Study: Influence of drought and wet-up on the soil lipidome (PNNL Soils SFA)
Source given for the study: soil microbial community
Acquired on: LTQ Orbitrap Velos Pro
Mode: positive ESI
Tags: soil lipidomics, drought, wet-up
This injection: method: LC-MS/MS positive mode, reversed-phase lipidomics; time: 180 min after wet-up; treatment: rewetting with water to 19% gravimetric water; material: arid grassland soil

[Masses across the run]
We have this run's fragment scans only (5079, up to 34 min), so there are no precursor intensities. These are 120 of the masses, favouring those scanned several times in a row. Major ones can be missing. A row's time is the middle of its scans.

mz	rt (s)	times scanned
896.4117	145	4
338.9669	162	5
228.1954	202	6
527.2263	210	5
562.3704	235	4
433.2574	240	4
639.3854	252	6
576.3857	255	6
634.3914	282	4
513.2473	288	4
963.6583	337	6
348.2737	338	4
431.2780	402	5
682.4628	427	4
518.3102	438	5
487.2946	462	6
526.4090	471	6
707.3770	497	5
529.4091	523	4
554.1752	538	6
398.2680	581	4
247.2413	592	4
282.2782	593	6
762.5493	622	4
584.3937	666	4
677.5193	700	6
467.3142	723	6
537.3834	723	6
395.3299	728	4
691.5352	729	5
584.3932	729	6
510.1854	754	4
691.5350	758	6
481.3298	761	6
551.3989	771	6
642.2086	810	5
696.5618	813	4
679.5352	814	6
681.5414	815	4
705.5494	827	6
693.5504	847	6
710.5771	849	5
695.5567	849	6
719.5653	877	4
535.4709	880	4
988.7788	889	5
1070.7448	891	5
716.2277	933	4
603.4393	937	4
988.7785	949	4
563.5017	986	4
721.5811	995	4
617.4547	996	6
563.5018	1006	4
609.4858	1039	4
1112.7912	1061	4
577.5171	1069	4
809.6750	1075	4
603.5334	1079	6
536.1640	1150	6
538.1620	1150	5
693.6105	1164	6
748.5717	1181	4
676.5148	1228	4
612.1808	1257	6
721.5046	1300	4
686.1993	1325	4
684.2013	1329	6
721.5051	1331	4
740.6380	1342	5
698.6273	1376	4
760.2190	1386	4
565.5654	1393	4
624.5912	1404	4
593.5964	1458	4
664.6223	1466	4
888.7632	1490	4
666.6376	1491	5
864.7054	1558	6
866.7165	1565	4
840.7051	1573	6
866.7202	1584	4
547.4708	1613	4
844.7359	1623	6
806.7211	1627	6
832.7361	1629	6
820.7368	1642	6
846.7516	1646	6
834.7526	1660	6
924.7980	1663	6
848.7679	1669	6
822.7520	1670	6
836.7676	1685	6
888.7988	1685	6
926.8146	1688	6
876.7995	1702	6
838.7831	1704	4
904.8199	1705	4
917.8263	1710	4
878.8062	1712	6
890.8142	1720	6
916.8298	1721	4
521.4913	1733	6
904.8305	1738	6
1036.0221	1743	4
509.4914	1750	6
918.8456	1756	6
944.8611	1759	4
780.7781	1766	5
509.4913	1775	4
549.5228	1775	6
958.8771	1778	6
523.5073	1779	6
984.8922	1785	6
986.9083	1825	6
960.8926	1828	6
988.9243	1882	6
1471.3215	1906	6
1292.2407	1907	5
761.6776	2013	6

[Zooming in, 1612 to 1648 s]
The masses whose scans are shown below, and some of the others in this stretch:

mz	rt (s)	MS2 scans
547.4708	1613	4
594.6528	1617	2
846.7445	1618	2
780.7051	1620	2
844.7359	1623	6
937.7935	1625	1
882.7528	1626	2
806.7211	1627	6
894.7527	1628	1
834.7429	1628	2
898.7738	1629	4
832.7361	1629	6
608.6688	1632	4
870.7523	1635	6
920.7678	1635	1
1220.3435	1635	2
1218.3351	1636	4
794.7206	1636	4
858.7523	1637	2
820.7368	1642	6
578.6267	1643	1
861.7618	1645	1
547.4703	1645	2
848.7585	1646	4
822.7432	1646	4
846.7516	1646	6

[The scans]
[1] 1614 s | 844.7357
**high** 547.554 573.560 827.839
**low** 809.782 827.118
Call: Ion formula probably C53H98NO6+.
Peak formulas, by exact mass: 573.560 = C39H73O2+

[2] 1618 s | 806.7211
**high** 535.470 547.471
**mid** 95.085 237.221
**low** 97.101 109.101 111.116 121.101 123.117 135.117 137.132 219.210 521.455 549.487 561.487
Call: [M+NH4]+ of TG 47:2, C50H92O6 (rule-based lipid annotation). Sum composition; the individual chains are not resolved.
Peak formulas, by exact mass: 95.085 = C7H11+ | 97.101 = C7H13+ | 109.101 = C8H13+ | 111.116 = C8H15+ | 121.101 = C9H13+ | 123.117 = C9H15+ | 135.117 = C10H15+ | 137.132 = C10H17+ | 219.210 = C16H27+ | 237.221 = C16H29O+ | 521.455 = C33H61O4+ | 535.470 = C34H63O4+ | 547.471 = C35H63O4+ | 549.487 = C35H65O4+ | 561.487 = C36H65O4+

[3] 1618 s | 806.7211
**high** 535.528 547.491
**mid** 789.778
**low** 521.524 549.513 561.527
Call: The ion is C50H96NO6+. This scan alone may not settle the call.

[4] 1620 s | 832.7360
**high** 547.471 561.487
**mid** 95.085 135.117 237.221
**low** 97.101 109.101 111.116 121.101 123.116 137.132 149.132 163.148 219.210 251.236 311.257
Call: triacylglycerol; TG 49:3; C52H94O6; [M+NH4]+.
Peak formulas, by exact mass: 95.085 = C7H11+ | 97.101 = C7H13+ | 109.101 = C8H13+ | 111.116 = C8H15+ | 121.101 = C9H13+ | 123.116 = C9H15+ | 135.117 = C10H15+ | 137.132 = C10H17+ | 149.132 = C11H17+ | 163.148 = C12H19+ | 219.210 = C16H27+ | 237.221 = C16H29O+ | 251.236 = C17H31O+ | 311.257 = C19H35O3+ | 547.471 = C35H63O4+ | 561.487 = C36H65O4+

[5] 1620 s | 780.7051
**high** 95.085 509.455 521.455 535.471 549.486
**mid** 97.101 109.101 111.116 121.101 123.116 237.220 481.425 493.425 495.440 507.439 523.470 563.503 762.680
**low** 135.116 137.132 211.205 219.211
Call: Lipid: TG 45:1 (C48H90O6, [M+NH4]+). Sum composition; the individual chains are not resolved.
Peak formulas, by exact mass: 95.085 = C7H11+ | 97.101 = C7H13+ | 109.101 = C8H13+ | 111.116 = C8H15+ | 121.101 = C9H13+ | 123.116 = C9H15+ | 135.116 = C10H15+ | 137.132 = C10H17+ | 211.205 = C14H27O+ | 219.211 = C16H27+ | 237.220 = C16H29O+ | 481.425 = C30H57O4+ | 493.425 = C31H57O4+ | 495.440 = C31H59O4+ | 507.439 = C32H59O4+ | 509.455 = C32H61O4+ | 521.455 = C33H61O4+ | 523.470 = C33H63O4+ | 535.471 = C34H63O4+ | 549.486 = C35H65O4+ | 563.503 = C36H67O4+

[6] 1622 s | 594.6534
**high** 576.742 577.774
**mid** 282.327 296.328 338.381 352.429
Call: Ion formula probably C40H84NO+. This scan alone may not settle the call.

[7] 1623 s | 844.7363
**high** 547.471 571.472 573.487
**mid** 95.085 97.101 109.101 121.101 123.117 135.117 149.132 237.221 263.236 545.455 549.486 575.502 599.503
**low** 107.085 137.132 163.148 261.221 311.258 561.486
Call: Level 3: TG 50:4 | C53H94O6 | [M+NH4]+.
Peak formulas, by exact mass: 95.085 = C7H11+ | 97.101 = C7H13+ | 107.085 = C8H11+ | 109.101 = C8H13+ | 121.101 = C9H13+ | 123.117 = C9H15+ | 135.117 = C10H15+ | 137.132 = C10H17+ | 149.132 = C11H17+ | 163.148 = C12H19+ | 237.221 = C16H29O+ | 261.221 = C18H29O+ | 263.236 = C18H31O+ | 311.258 = C19H35O3+ | 545.455 = C35H61O4+ | 547.471 = C35H63O4+ | 549.486 = C35H65O4+ | 561.486 = C36H65O4+ | 571.472 = C37H63O4+ | 573.487 = C37H65O4+ | 575.502 = C37H67O4+ | 599.503 = C39H67O4+

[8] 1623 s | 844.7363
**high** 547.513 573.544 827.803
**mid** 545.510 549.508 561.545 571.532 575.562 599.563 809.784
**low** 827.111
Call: Ion formula probably C53H98NO6+.

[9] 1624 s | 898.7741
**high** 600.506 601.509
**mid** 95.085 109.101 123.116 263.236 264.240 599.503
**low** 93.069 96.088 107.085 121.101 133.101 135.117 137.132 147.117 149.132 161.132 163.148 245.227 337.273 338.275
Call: The ion is C57H102NO6+. What was isolated is the M+2 isotope of that ion.

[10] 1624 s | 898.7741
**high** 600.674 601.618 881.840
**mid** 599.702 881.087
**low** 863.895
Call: Ion formula probably C57H102NO6+. What was isolated is the M+2 isotope of that ion.

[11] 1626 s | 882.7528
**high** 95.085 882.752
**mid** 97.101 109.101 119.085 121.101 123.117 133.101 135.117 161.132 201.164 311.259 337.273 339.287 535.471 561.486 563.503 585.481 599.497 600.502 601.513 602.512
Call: The ion is C56H100NO6+. Class: Glycerolipids.
Peak formulas, by exact mass: 95.085 = C7H11+ | 97.101 = C7H13+ | 109.101 = C8H13+ | 119.085 = C9H11+ | 121.101 = C9H13+ | 123.117 = C9H15+ | 133.101 = C10H13+ | 135.117 = C10H15+ | 161.132 = C12H17+ | 201.164 = C15H21+ | 311.259 = C22H33N+• | 337.273 = C21H37O3+ | 339.287 = C21H39O3+ | 535.471 = C34H63O4+ | 561.486 = C36H65O4+ | 563.503 = C36H67O4+ | 602.512 = C38H68NO4+ | 882.752 = C56H100NO6+ (precursor)

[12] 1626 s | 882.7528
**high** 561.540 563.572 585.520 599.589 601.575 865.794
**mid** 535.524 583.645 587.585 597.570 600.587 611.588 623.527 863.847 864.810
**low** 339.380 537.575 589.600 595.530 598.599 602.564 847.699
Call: Ion formula probably C56H100NO6+.

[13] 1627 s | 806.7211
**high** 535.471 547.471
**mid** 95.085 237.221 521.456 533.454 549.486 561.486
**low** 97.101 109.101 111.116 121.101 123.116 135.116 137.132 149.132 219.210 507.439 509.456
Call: Lipid: TG 47:2 (C50H92O6, [M+NH4]+).
Peak formulas, by exact mass: 95.085 = C7H11+ | 97.101 = C7H13+ | 109.101 = C8H13+ | 111.116 = C8H15+ | 121.101 = C9H13+ | 123.116 = C9H15+ | 135.116 = C10H15+ | 137.132 = C10H17+ | 149.132 = C11H17+ | 219.210 = C16H27+ | 237.221 = C16H29O+ | 507.439 = C32H59O4+ | 509.456 = C32H61O4+ | 521.456 = C33H61O4+ | 533.454 = C34H61O4+ | 535.471 = C34H63O4+ | 547.471 = C35H63O4+ | 549.486 = C35H65O4+ | 561.486 = C36H65O4+

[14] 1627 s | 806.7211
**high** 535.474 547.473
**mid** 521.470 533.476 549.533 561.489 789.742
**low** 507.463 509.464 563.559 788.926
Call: triacylglycerol; TG 47:2; C50H92O6; [M+NH4]+.
Peak formulas, by exact mass: 533.476 = C31H65O6+

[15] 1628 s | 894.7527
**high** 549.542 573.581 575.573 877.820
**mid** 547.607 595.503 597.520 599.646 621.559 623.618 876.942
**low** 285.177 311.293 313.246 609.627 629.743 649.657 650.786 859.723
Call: Ion formula probably C57H100NO6+.

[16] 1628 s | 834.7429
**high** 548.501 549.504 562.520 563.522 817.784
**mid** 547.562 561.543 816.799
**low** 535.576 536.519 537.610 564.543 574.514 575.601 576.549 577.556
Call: Ion formula probably C52H98NO6+. What was isolated is the M+2 isotope of that ion.

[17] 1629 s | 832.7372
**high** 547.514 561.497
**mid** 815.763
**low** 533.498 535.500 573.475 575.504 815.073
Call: Ion formula probably C52H98NO6+.
Peak formulas, by exact mass: 575.504 = C37H67O4+

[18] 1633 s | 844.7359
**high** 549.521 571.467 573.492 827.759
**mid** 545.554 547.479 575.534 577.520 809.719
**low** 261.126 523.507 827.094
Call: C53H98NO6+; most likely C53H94O6 as [M+NH4]+. No structure assigned.

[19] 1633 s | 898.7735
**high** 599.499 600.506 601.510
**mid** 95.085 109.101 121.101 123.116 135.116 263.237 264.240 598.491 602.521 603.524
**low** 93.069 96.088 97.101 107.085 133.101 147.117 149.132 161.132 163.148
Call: The ion is C57H102NO6+. What was isolated is the M+2 isotope of that ion.

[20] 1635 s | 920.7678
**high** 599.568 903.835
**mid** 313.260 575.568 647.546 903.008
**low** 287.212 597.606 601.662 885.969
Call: Ion formula probably C59H102NO6+.

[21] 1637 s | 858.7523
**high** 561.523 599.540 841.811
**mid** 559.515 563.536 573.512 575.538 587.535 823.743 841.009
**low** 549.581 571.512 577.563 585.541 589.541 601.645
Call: Ion formula probably C54H100NO6+.
Peak formulas, by exact mass: 561.523 = C37H69O3+ | 563.536 = C37H71O3+ | 573.512 = C37H67NO3+• | 575.538 = C38H71O3+ | 589.541 = C35H73O6+ | 599.540 = C40H71O3+

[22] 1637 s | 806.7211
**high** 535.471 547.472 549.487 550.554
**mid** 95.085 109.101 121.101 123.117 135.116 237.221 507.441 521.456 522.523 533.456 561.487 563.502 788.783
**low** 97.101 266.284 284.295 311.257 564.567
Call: The ion is C50H96NO6+. Class: Glycerolipids.
Peak formulas, by exact mass: 95.085 = C7H11+ | 97.101 = C7H13+ | 109.101 = C8H13+ | 121.101 = C9H13+ | 123.117 = C9H15+ | 135.116 = C10H15+ | 237.221 = C16H29O+ | 266.284 = C18H36N+ | 284.295 = C18H38NO+ | 311.257 = C19H35O3+ | 507.441 = C32H59O4+ | 521.456 = C33H61O4+ | 522.523 = C34H68NO2+ | 533.456 = C34H61O4+ | 535.471 = C34H63O4+ | 547.472 = C35H63O4+ | 549.487 = C35H65O4+ | 550.554 = C36H72NO2+ | 561.487 = C36H65O4+ | 563.502 = C36H67O4+

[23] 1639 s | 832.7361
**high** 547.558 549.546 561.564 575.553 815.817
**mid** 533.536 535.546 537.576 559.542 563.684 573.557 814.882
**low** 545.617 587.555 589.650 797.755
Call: Ion formula probably C52H98NO6+.

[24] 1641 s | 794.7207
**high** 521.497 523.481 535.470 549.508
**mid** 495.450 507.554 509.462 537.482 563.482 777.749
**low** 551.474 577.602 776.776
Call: The ion is C49H96NO6+.

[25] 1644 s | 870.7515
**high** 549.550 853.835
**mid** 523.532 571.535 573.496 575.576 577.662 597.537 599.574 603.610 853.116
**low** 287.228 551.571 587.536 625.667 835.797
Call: Ion formula probably C55H100NO6+.

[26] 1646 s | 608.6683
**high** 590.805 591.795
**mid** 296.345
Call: Likely inorganic or metal-containing ion.

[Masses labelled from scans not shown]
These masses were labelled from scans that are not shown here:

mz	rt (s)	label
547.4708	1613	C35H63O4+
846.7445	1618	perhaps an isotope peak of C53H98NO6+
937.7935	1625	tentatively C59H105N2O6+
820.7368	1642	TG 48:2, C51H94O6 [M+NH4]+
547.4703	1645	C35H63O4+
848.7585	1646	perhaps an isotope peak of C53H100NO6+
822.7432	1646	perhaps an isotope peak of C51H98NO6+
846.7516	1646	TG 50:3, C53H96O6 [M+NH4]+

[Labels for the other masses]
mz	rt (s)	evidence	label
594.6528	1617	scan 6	tentatively C40H84NO+
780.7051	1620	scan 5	TG 45:1, C48H90O6 [M+NH4]+
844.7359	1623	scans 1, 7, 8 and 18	TG 50:4, C53H94O6 [M+NH4]+
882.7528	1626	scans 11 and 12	C56H100NO6+
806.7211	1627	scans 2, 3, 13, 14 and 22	TG 47:2, C50H92O6 [M+NH4]+
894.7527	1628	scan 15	tentatively C57H100NO6+
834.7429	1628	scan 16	perhaps an isotope peak of C52H98NO6+
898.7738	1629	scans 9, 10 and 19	perhaps an isotope peak of C57H102NO6+
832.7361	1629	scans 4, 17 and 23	TG 49:3, C52H94O6 [M+NH4]+
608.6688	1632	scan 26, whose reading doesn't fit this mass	unassigned
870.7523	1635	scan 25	tentatively C55H100NO6+
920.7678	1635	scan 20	tentatively C59H102NO6+
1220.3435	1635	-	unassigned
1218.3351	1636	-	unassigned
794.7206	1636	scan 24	probably C49H96NO6+
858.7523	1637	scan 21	tentatively C54H100NO6+
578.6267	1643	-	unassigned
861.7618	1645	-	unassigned